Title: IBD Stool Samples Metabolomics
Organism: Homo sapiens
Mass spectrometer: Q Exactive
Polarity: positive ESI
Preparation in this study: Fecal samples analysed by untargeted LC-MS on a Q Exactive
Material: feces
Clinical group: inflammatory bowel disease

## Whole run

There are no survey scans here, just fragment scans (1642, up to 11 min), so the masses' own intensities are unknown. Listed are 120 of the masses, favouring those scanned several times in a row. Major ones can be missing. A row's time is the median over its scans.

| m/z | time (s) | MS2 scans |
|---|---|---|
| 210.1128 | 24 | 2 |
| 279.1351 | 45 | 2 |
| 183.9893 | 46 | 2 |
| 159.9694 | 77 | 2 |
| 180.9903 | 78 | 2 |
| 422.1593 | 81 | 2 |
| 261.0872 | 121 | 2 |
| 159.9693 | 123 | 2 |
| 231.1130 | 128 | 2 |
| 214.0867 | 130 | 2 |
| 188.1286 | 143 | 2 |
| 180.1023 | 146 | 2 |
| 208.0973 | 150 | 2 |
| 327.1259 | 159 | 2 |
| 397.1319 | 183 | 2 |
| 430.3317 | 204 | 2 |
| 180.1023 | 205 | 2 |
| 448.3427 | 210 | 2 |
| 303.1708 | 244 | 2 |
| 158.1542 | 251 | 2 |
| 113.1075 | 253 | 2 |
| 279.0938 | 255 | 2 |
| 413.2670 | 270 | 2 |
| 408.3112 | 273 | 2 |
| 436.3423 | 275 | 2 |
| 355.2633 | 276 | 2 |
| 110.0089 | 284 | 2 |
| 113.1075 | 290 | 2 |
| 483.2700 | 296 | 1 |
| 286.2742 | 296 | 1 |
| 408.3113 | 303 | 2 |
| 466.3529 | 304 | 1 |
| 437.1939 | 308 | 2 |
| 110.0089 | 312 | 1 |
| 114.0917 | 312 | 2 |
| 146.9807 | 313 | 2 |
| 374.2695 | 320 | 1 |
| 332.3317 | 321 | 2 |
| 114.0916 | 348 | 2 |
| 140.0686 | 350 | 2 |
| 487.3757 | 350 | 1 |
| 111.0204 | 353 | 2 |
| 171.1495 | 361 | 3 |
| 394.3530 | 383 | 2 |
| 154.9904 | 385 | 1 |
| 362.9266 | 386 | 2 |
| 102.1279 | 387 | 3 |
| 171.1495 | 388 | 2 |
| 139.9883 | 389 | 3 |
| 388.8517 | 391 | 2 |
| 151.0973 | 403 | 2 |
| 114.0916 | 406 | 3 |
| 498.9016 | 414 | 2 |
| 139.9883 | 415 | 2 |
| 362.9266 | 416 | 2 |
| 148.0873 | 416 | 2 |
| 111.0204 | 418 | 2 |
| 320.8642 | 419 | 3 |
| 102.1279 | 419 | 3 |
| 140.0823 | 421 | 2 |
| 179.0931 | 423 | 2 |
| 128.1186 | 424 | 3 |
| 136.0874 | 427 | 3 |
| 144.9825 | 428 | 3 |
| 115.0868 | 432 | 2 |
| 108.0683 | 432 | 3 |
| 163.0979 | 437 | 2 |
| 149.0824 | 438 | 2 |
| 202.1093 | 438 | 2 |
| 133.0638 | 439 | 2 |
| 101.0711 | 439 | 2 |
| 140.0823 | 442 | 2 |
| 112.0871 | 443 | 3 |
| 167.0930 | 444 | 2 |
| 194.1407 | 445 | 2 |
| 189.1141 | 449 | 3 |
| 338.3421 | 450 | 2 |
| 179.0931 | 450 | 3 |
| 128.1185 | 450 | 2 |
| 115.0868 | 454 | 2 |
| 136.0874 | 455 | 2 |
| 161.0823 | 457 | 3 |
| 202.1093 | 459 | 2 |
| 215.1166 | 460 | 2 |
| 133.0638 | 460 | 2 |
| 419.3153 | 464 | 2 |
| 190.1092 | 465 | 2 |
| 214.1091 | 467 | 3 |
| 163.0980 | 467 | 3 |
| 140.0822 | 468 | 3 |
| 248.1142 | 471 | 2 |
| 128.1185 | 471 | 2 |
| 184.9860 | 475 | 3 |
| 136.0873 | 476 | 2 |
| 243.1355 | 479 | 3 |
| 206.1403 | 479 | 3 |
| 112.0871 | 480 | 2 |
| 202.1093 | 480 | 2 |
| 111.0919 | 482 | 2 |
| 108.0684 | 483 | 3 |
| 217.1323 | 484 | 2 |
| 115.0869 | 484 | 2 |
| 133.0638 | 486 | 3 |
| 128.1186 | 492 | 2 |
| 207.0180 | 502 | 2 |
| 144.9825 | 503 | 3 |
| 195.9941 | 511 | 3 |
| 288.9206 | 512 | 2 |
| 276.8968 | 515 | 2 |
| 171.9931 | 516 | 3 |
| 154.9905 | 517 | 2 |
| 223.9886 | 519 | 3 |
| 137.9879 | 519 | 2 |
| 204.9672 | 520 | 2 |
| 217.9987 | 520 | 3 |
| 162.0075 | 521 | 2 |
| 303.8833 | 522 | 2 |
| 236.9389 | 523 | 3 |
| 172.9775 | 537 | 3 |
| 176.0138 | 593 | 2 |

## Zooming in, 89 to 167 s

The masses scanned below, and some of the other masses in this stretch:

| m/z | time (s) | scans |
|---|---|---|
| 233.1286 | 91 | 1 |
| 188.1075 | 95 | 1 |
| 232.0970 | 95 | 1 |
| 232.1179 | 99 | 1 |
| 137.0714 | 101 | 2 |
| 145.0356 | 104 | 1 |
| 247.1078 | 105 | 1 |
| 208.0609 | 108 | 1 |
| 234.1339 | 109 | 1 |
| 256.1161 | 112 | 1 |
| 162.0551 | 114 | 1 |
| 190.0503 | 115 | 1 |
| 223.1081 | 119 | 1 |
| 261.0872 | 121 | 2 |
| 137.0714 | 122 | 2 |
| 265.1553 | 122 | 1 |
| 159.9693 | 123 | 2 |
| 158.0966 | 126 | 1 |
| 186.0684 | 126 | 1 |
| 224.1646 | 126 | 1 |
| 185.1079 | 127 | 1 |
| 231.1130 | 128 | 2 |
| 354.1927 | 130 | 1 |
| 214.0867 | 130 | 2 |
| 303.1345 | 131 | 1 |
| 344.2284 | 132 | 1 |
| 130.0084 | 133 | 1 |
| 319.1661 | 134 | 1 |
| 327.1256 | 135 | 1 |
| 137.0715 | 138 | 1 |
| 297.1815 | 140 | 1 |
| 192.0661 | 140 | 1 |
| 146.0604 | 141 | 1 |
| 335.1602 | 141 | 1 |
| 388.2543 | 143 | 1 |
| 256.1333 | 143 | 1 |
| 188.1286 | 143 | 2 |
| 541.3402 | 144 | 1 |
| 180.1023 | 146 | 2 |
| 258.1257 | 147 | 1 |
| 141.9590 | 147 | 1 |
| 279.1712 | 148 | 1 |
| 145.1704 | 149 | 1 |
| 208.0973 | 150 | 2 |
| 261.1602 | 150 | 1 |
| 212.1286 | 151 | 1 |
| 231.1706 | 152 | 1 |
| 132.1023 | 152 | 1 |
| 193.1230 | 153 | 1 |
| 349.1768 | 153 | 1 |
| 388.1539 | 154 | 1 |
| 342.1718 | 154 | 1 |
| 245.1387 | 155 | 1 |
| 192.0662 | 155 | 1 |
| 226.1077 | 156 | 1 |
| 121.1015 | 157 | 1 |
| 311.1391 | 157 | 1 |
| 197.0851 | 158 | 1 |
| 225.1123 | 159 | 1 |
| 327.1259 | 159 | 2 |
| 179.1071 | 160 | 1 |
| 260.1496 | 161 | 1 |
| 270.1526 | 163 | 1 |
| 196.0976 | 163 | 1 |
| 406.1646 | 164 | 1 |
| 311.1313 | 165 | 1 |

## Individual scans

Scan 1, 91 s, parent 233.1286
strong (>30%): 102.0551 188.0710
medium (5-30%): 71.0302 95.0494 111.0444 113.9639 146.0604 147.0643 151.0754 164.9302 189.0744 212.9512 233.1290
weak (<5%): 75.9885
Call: Likely 2-(dimethylamino)-3-(1H-indol-3-yl)propanoic acid, CN(C)C(Cc1c[nH]c2ccccc12)C(=O)O (C13H16N2O2, [M+H]+). Likely class: Indoles and derivatives.
Peak assignments:
  233.1290 = C13H17N2O2+ precursor
  188.0710 = C11H10NO2+ loss of C2H7N
  151.0754 = C9H11O2+ loss of C4H6N2
  146.0604 = C9H8NO+ loss of C4H9NO
  111.0444 = C6H7O2+
  102.0551 = C4H8NO2+ (piece *C(C(=O)O)N(C)C)
  95.0494 = C6H7O+
Candidates for C13H16N2O2 [M+H]+, with the chance of each:
  0.76 2-(dimethylamino)-3-(1H-indol-3-yl)propanoic acid, CN(C)C(Cc1c[nH]c2ccccc12)C(=O)O
  0.24 not listed

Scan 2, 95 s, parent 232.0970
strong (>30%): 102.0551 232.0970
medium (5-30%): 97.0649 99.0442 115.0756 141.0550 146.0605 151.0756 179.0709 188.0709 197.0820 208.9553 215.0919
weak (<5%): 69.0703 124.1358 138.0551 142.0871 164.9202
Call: Best ion formula, uncertain: C13H14NO3+.
Peak assignments:
  232.0970 = C13H14NO3+ precursor
  188.0709 = C11H10NO2+ loss of C2H4O
  179.0709 = C10H11O3+ loss of C3H3N
  151.0756 = C9H11O2+ loss of C4H3NO
  146.0605 = C9H8NO+ loss of C4H6O2
  141.0550 = C7H9O3+ loss of C6H5N
  138.0551 = C7H8NO2+ loss of C6H6O
  102.0551 = C4H8NO2+
  99.0442 = C5H7O2+
  97.0649 = C6H9O+
  69.0703 = C5H9+

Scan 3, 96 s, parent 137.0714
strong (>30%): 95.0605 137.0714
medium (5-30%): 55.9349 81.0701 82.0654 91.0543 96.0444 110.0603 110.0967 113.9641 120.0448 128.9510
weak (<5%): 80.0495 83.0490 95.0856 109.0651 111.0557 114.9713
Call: Composition C7H9N2O+; not identified further.
Peak assignments:
  137.0714 = C7H9N2O+ precursor
  120.0448 = C7H6NO+ loss of NH3
  111.0557 = C5H7N2O+ loss of C2H2
  110.0603 = C6H8NO+ loss of HCN
  96.0444 = C5H6NO+ loss of C2H3N
  95.0605 = C5H7N2+ loss of C2H2O
  83.0490 = C5H7O+ loss of C2H2N2
  82.0654 = C5H8N+ loss of C2HNO
  81.0701 = C6H9+ loss of CN2O
  80.0495 = C5H6N+ loss of C2H3NO

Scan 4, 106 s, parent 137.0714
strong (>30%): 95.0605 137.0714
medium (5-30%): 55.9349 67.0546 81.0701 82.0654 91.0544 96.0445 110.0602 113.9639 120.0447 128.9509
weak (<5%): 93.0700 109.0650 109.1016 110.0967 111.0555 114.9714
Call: Composition C7H9N2O+; not identified further.
Peak assignments:
  137.0714 = C7H9N2O+ precursor
  120.0447 = C7H6NO+ loss of NH3
  111.0555 = C5H7N2O+ loss of C2H2
  110.0602 = C6H8NO+ loss of HCN
  96.0445 = C5H6NO+ loss of C2H3N
  95.0605 = C5H7N2+ loss of C2H2O
  82.0654 = C5H8N+ loss of C2HNO
  81.0701 = C6H9+ loss of CN2O
  67.0546 = C5H7+ loss of C2H2N2O

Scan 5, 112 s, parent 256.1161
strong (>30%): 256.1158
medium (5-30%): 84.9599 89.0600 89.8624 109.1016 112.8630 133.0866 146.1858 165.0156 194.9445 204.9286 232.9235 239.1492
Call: Best ion formula, uncertain: C10H19NNaO5+. This scan alone may not settle the call.

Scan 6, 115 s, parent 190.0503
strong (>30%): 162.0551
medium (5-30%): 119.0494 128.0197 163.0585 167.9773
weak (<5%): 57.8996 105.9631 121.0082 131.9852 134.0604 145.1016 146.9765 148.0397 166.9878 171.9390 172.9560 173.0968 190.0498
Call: Tentatively Kynurenic acid, O=C(O)c1cc(=O)c2ccccc2[nH]1 or a related isomer (C10H7NO3, [M+H]+).
Peak assignments:
  190.0498 = C10H8NO3+ precursor
  162.0551 = C9H8NO2+ loss of CO
  134.0604 = C8H8NO+ loss of C2O2
  119.0494 = C8H7O+ loss of C2HNO2
Candidates for C10H7NO3 [M+H]+, with the chance of each:
  0.42 Kynurenic acid, O=C(O)c1cc(=O)c2ccccc2[nH]1
  0.05 8-hydroxy-2-quinolinecarboxylic acid, O=C(O)c1ccc2cccc(O)c2n1
  0.53 not listed

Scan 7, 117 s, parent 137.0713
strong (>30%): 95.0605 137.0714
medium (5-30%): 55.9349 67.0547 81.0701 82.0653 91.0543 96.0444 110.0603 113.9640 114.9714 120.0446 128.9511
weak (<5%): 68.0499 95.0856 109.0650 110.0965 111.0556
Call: Composition C7H9N2O+; not identified further.
Peak assignments:
  137.0714 = C7H9N2O+ precursor
  120.0446 = C7H6NO+ loss of NH3
  111.0556 = C5H7N2O+ loss of C2H2
  110.0603 = C6H8NO+ loss of HCN
  96.0444 = C5H6NO+ loss of C2H3N
  95.0605 = C5H7N2+ loss of C2H2O
  82.0653 = C5H8N+ loss of C2HNO
  81.0701 = C6H9+ loss of CN2O
  68.0499 = C4H6N+ loss of C3H3NO
  67.0547 = C5H7+ loss of C2H2N2O

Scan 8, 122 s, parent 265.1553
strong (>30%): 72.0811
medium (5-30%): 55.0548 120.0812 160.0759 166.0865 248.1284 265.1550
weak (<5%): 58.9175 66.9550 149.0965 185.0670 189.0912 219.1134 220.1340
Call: Likely Valylphenylalanine, CC(C)C(N)C(=O)NC(Cc1ccccc1)C(=O)O or a close isomer (C14H20N2O3, [M+H]+).
Peak assignments:
  265.1550 = C14H21N2O3+ precursor
  248.1284 = C14H18NO3+ loss of NH3
  219.1134 = C12H15N2O2+ loss of C2H6O
  166.0865 = C9H12NO2+ loss of C5H9NO
  160.0759 = C10H10NO+
  120.0812 = C8H10N+
  72.0811 = C4H10N+
  55.0548 = C4H7+

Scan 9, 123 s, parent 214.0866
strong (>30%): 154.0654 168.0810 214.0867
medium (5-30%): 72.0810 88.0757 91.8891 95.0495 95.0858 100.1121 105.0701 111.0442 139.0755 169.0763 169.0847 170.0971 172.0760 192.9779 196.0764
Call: Composition C13H12NO2+; not identified further.
Peak assignments:
  214.0867 = C13H12NO2+ precursor
  196.0764 = C13H10NO+ loss of H2O
  172.0760 = C11H10NO+ loss of C2H2O
  170.0971 = C12H12N+ loss of CO2
  168.0810 = C12H10N+ loss of CH2O2
  154.0654 = C11H8N+ loss of C2H4O2
  111.0442 = C6H7O2+
  105.0701 = C8H9+
  95.0495 = C6H7O+

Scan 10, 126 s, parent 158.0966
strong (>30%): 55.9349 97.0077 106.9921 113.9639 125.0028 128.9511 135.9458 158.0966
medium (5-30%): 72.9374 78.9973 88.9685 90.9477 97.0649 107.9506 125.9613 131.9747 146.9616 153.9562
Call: Composition C11H12N+; not identified further. This scan alone may not settle the call. Some main peaks are unassigned, so the spectrum may be mixed.

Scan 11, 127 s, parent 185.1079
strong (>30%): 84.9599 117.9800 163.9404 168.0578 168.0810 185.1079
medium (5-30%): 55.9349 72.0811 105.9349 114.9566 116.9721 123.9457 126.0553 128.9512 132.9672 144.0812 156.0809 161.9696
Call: Composition C12H13N2+; not identified further. This scan alone may not settle the call. Some main peaks are unassigned, so the spectrum may be mixed.

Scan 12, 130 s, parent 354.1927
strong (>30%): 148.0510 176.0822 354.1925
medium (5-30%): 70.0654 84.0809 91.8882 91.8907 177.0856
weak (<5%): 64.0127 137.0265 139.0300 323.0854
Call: C19H24N5O2+; most likely C19H23N5O2 as [M+H]+. No structure assigned. Likely class: Diazinanes. This scan alone may not settle the call.
Peak assignments:
  354.1925 = C19H24N5O2+ precursor
  176.0822 = C9H10N3O+
  148.0510 = C7H6N3O+
  84.0809 = C5H10N+
  70.0654 = C4H8N+
Candidates for C19H23N5O2 [M+H]+, with the chance of each:
  0.07 O=c1n(CCCN2CCN(c3cccc(O)c3)CC2)nc2ccccn12 (in silico)
  0.03 O=c1n(CCCN2CCN(c3ccc(O)cc3)CC2)nc2ccccn12 (in silico)
  0.90 not listed

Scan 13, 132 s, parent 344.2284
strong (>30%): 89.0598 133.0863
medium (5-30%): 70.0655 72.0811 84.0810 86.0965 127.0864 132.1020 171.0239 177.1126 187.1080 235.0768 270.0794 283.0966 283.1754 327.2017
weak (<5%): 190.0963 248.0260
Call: Likely heptaethylene glycol, OCCOCCOCCOCCOCCOCCOCCO (C14H30O8, [M+NH4]+). Likely class: Organooxygen compounds.
Peak assignments:
  327.2017 = C14H31O8+ loss of NH3
  283.1754 = C12H27O7+ (piece *OCCOCCOCCOCCOCCOCCO)
  177.1126 = C8H17O4+ (piece *CCOCCOCCOCCO)
  133.0863 = C6H13O3+ (piece *CCOCCOCCO)
  89.0598 = C4H9O2+ (piece *CCOCCO)
Candidates for C14H30O8 [M+NH4]+, with the chance of each:
  0.81 heptaethylene glycol, OCCOCCOCCOCCOCCOCCOCCO
  0.19 not listed

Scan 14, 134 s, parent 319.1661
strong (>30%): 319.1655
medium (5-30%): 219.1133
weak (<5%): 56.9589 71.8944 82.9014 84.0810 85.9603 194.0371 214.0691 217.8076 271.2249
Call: C17H23N2O4+; most likely C17H22N2O4 as [M+H]+. No structure assigned. This scan alone may not settle the call.
Peak assignments:
  319.1655 = C17H23N2O4+ precursor
  219.1133 = C12H15N2O2+
  84.0810 = C5H10N+

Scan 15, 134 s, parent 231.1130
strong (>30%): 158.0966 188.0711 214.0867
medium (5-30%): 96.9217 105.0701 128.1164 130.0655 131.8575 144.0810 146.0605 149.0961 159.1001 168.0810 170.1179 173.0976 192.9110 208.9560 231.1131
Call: Formula C13H14N2O2, ion [M+H]+. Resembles Tetrahydroharman-3-carboxylic acid (CC1NC(C(=O)O)Cc2c1[nH]c1ccccc21) but not peak for peak; possibly an isomer.
Peak assignments:
  231.1131 = C13H15N2O2+ precursor
  214.0867 = C13H12NO2+ loss of NH3
  188.0711 = C11H10NO2+ loss of C2H5N
  168.0810 = C12H10N+ loss of CH5NO2
  158.0966 = C11H12N+ loss of C2H3NO2
  146.0605 = C9H8NO+ loss of C4H7NO
  144.0810 = C10H10N+ loss of C3H5NO2
  130.0655 = C9H8N+

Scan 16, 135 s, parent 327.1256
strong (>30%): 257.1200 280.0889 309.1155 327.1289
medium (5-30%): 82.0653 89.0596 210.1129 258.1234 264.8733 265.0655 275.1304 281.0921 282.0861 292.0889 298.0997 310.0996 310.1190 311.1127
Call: Tentatively OC1Cc2cccnc2C(=C2CCNCC2)c2ccc(Cl)cc21 or a related isomer (C19H19ClN2O, [M+H]+). Likely class: Benzazepines.
Peak assignments:
  327.1289 = C19H20ClN2O+ precursor
  310.0996 = C19H17ClNO+ loss of NH3
  309.1155 = C19H18ClN2+ loss of H2O
  298.0997 = C18H17ClNO+ loss of CH3N
  292.0889 = C19H15ClN+ loss of H2O + NH3
  280.0889 = C18H15ClN+ loss of CH5NO
  275.1304 = C19H17NO+•
  265.0655 = C17H12ClN+•
  257.1200 = C19H15N+•
  82.0653 = C5H8N+
Candidates for C19H19ClN2O [M+H]+, with the chance of each:
  0.11 OC1Cc2cccnc2C(=C2CCNCC2)c2ccc(Cl)cc21
  0.09 OC1Cc2cc(Cl)ccc2C(=C2CCNCC2)c2ncccc21
  0.04 [O-][n+]1cccc2c1C(=C1CCNCC1)c1ccc(Cl)cc1CC2
  0.03 OC1(C2CCNCC2)c2ccc(Cl)cc2C=Cc2cccnc21
  0.73 not listed

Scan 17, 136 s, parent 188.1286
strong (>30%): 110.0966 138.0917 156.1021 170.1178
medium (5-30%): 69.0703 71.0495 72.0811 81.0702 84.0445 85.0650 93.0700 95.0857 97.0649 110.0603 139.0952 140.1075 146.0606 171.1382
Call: C9H18NO3+; most likely C9H17NO3 as [M+H]+. No structure assigned.
Peak assignments:
  170.1178 = C9H16NO2+ loss of H2O
  156.1021 = C8H14NO2+ loss of CH4O
  140.1075 = C8H14NO+ loss of CH4O2
  138.0917 = C8H12NO+
  110.0966 = C7H12N+ loss of C2H6O3
  110.0603 = C6H8NO+
  97.0649 = C6H9O+ loss of C3H9NO2
  95.0857 = C7H11+ loss of C2H7NO3
  93.0700 = C7H9+
  85.0650 = C5H9O+
  84.0445 = C4H6NO+
  81.0702 = C6H9+
  72.0811 = C4H10N+
  71.0495 = C4H7O+
  69.0703 = C5H9+

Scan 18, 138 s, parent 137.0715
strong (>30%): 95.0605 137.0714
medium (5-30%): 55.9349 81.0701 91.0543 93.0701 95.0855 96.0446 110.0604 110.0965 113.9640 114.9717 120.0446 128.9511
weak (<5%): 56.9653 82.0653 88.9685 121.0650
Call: Composition C7H9N2O+; not identified further.
Peak assignments:
  137.0714 = C7H9N2O+ precursor
  120.0446 = C7H6NO+ loss of NH3
  110.0604 = C6H8NO+ loss of HCN
  96.0446 = C5H6NO+ loss of C2H3N
  95.0605 = C5H7N2+ loss of C2H2O
  82.0653 = C5H8N+ loss of C2HNO
  81.0701 = C6H9+ loss of CN2O

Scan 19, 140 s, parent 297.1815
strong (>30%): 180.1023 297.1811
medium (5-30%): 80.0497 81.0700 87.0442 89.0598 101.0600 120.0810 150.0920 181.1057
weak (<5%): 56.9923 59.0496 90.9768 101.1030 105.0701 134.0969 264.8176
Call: Composition C15H25N2O4+; not identified further. This scan alone may not settle the call.
Peak assignments:
  297.1811 = C15H25N2O4+ precursor
  180.1023 = C10H14NO2+
  150.0920 = C9H12NO+
  120.0810 = C8H10N+
  105.0701 = C8H9+
  101.0600 = C5H9O2+
  87.0442 = C4H7O2+
  81.0700 = C6H9+
  80.0497 = C5H6N+

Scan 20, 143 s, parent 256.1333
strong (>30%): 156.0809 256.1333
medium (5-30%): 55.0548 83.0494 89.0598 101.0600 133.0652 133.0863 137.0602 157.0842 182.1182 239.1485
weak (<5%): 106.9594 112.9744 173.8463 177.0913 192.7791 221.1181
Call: C16H18NO2+; most likely C16H18NO2 as [M]+. No structure assigned. Likely class: Pyridines and derivatives.
Peak assignments:
  256.1333 = C16H18NO2+ precursor
  177.0913 = C11H13O2+ loss of C5H5N
  156.0809 = C11H10N+
  137.0602 = C8H9O2+
  133.0652 = C9H9O+
  101.0600 = C5H9O2+
  83.0494 = C5H7O+
  55.0548 = C4H7+
Candidates for C16H18NO2 [M]+, with the chance of each:
  0.20 O=C(O)CCCC[n+]1ccc(-c2ccccc2)cc1 (in silico)
  0.80 not listed

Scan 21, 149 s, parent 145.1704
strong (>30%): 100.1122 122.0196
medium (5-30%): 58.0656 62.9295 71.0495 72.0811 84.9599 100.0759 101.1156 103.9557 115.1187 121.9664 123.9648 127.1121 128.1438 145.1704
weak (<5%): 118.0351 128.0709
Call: C8H21N2+; most likely C8H20N2 as [M+H]+. No structure assigned. Likely class: Organonitrogen compounds.
Peak assignments:
  145.1704 = C8H21N2+ precursor
  128.1438 = C8H18N+ loss of NH3
  100.1122 = C6H14N+ loss of C2H7N
  72.0811 = C4H10N+ loss of C4H11N
  58.0656 = C3H8N+ loss of C5H13N

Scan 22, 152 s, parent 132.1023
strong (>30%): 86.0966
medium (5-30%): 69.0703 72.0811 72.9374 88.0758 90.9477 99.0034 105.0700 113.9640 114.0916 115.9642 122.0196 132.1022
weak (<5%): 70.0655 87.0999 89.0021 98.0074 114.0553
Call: Composition C6H14NO2+; not identified further. Likely class: Carboxylic acids and derivatives. May be an in-source fragment.
Peak assignments:
  132.1022 = C6H14NO2+ precursor
  114.0916 = C6H12NO+ loss of H2O
  88.0758 = C4H10NO+ loss of C2H4O
  86.0966 = C5H12N+ loss of CH2O2
  72.0811 = C4H10N+ loss of C2H4O2
  69.0703 = C5H9+ loss of CH5NO2

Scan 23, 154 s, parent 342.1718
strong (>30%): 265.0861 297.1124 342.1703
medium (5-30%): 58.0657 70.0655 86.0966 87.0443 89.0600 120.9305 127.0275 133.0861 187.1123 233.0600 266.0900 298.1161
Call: C20H24NO4+; most likely C20H24NO4 as [M]+. No structure assigned.
Peak assignments:
  342.1703 = C20H24NO4+ precursor
  297.1124 = C18H17O4+ loss of C2H7N
  265.0861 = C17H13O3+
  187.1123 = C13H15O+
  87.0443 = C4H7O2+
  86.0966 = C5H12N+
  70.0655 = C4H8N+
  58.0657 = C3H8N+

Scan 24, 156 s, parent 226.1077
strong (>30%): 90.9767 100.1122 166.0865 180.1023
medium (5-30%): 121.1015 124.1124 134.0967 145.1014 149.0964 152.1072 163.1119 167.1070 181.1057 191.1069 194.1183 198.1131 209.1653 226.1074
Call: C11H16NO4+; most likely C11H15NO4 as [M+H]+. No structure assigned.
Peak assignments:
  226.1074 = C11H16NO4+ precursor
  198.1131 = C10H16NO3+ loss of CO
  180.1023 = C10H14NO2+ loss of CH2O2
  167.1070 = C10H15O2+ loss of CHNO2
  166.0865 = C9H12NO2+ loss of C2H4O2
  152.1072 = C9H14NO+ loss of C2H2O3
  149.0964 = C10H13O+ loss of CH3NO3
  134.0967 = C9H12N+ loss of C2H4O4
  124.1124 = C8H14N+
  121.1015 = C9H13+

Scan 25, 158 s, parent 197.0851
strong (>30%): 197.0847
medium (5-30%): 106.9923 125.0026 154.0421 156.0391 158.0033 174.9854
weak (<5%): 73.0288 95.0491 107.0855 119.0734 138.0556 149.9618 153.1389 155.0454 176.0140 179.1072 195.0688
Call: Small ions: 107.0855 C8H11+. No confident formula. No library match.

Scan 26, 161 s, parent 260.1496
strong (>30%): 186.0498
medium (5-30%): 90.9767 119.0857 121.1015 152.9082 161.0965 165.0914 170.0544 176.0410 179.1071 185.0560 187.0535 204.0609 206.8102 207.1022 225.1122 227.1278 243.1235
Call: Best ion formula, uncertain: C12H22NO5+.

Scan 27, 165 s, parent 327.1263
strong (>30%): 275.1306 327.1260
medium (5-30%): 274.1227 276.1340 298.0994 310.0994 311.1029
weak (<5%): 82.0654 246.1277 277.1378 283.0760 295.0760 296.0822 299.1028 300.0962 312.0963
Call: C19H20ClN2O+; most likely C19H19ClN2O as [M+H]+. No structure assigned.

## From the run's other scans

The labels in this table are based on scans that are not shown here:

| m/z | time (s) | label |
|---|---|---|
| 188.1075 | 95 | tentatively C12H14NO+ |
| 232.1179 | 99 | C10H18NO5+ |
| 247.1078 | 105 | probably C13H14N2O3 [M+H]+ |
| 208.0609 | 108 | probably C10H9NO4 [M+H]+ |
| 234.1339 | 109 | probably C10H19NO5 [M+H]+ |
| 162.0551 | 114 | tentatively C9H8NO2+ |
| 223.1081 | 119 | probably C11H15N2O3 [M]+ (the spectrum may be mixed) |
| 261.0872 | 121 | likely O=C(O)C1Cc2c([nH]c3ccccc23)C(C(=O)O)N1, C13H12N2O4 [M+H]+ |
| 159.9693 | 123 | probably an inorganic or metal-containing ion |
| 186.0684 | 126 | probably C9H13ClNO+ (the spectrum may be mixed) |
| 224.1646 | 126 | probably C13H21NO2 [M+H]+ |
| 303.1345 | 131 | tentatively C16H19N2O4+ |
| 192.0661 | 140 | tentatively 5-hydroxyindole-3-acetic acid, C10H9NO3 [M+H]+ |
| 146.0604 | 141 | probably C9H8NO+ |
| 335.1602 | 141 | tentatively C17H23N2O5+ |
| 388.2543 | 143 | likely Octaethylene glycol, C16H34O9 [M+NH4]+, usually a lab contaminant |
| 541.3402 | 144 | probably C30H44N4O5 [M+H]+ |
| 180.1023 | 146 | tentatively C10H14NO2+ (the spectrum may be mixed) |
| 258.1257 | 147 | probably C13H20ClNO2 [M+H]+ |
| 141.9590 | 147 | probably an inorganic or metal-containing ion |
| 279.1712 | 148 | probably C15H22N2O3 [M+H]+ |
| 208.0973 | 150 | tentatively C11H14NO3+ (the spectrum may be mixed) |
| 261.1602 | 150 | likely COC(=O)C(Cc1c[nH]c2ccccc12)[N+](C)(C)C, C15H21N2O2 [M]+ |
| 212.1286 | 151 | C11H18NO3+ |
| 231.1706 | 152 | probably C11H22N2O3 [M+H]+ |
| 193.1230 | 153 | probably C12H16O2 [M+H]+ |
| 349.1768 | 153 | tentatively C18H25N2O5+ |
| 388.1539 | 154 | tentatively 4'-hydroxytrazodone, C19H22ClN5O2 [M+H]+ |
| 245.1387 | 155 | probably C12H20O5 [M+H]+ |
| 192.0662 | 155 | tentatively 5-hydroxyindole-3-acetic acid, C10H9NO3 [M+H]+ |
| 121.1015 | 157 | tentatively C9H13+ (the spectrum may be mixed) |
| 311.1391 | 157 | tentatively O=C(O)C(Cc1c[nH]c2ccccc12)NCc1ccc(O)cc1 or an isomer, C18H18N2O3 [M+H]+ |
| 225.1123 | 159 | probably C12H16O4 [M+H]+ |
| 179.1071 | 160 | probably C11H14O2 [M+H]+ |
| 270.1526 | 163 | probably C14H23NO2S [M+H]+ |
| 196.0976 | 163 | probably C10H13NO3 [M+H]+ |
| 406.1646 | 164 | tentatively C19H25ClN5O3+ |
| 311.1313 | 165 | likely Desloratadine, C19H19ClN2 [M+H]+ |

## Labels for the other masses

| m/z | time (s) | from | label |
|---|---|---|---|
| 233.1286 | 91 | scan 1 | likely 2-(dimethylamino)-3-(1H-indol-3-yl)propanoic acid, C13H16N2O2 [M+H]+ |
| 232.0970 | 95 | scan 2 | tentatively C13H14NO3+ |
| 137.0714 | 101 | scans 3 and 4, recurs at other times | C7H9N2O+ (perhaps background, or a peak's tail) |
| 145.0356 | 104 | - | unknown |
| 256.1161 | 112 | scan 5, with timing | probably [M+Na]+ of the molecule that gives 234.1339 (C10H19NO5) |
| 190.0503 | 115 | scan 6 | tentatively Kynurenic acid or an isomer, C10H7NO3 [M+H]+ |
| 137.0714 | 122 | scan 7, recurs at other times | C7H9N2O+ (perhaps background, or a peak's tail) |
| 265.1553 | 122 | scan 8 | likely Valylphenylalanine or an isomer, C14H20N2O3 [M+H]+ |
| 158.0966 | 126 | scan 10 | probably C11H12N+ (the spectrum may be mixed) |
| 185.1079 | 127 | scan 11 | probably C12H13N2+ (the spectrum may be mixed) |
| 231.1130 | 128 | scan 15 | tentatively Tetrahydroharman-3-carboxylic acid or an isomer, C13H14N2O2 [M+H]+ |
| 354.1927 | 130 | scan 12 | probably C19H23N5O2 [M+H]+ |
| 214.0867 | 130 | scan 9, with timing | probably [M+H-NH3]+ of the molecule that gives 231.1130 (tentatively Tetrahydroharman-3-carboxylic acid or an isomer) |
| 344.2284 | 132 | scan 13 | likely heptaethylene glycol, C14H30O8 [M+NH4]+, usually a lab contaminant |
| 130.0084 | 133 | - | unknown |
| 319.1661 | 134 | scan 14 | probably C17H22N2O4 [M+H]+ |
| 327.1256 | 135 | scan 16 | tentatively OC1Cc2cccnc2C(=C2CCNCC2)c2ccc(Cl)cc21 or an isomer, C19H19ClN2O [M+H]+ |
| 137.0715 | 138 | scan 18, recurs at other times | C7H9N2O+ (perhaps background, or a peak's tail) |
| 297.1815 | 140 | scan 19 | probably C15H25N2O4+ |
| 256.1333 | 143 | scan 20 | probably C16H18NO2 [M]+ |
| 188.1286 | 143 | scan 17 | probably C9H17NO3 [M+H]+ |
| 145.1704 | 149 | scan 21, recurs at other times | probably C8H20N2 [M+H]+ (perhaps background, or a peak's tail) |
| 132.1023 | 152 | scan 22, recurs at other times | C6H14NO2+ (perhaps background, or a peak's tail) |
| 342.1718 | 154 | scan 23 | probably C20H24NO4 [M]+ |
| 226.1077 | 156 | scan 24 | probably C11H15NO4 [M+H]+ |
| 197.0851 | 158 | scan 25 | unknown |
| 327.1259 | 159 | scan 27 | probably C19H19ClN2O [M+H]+ |
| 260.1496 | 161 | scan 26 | tentatively C12H22NO5+ |

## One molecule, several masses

- At 109 s, 2 masses probably come from one molecule, C10H19NO5: 234.1339 [M+H]+ and 256.1161 [M+Na]+.
- At 128 s, 2 masses probably come from one molecule, tentatively Tetrahydroharman-3-carboxylic acid or an isomer (C13H14N2O2): 231.1130 [M+H]+ and 214.0867 [M+H-NH3]+.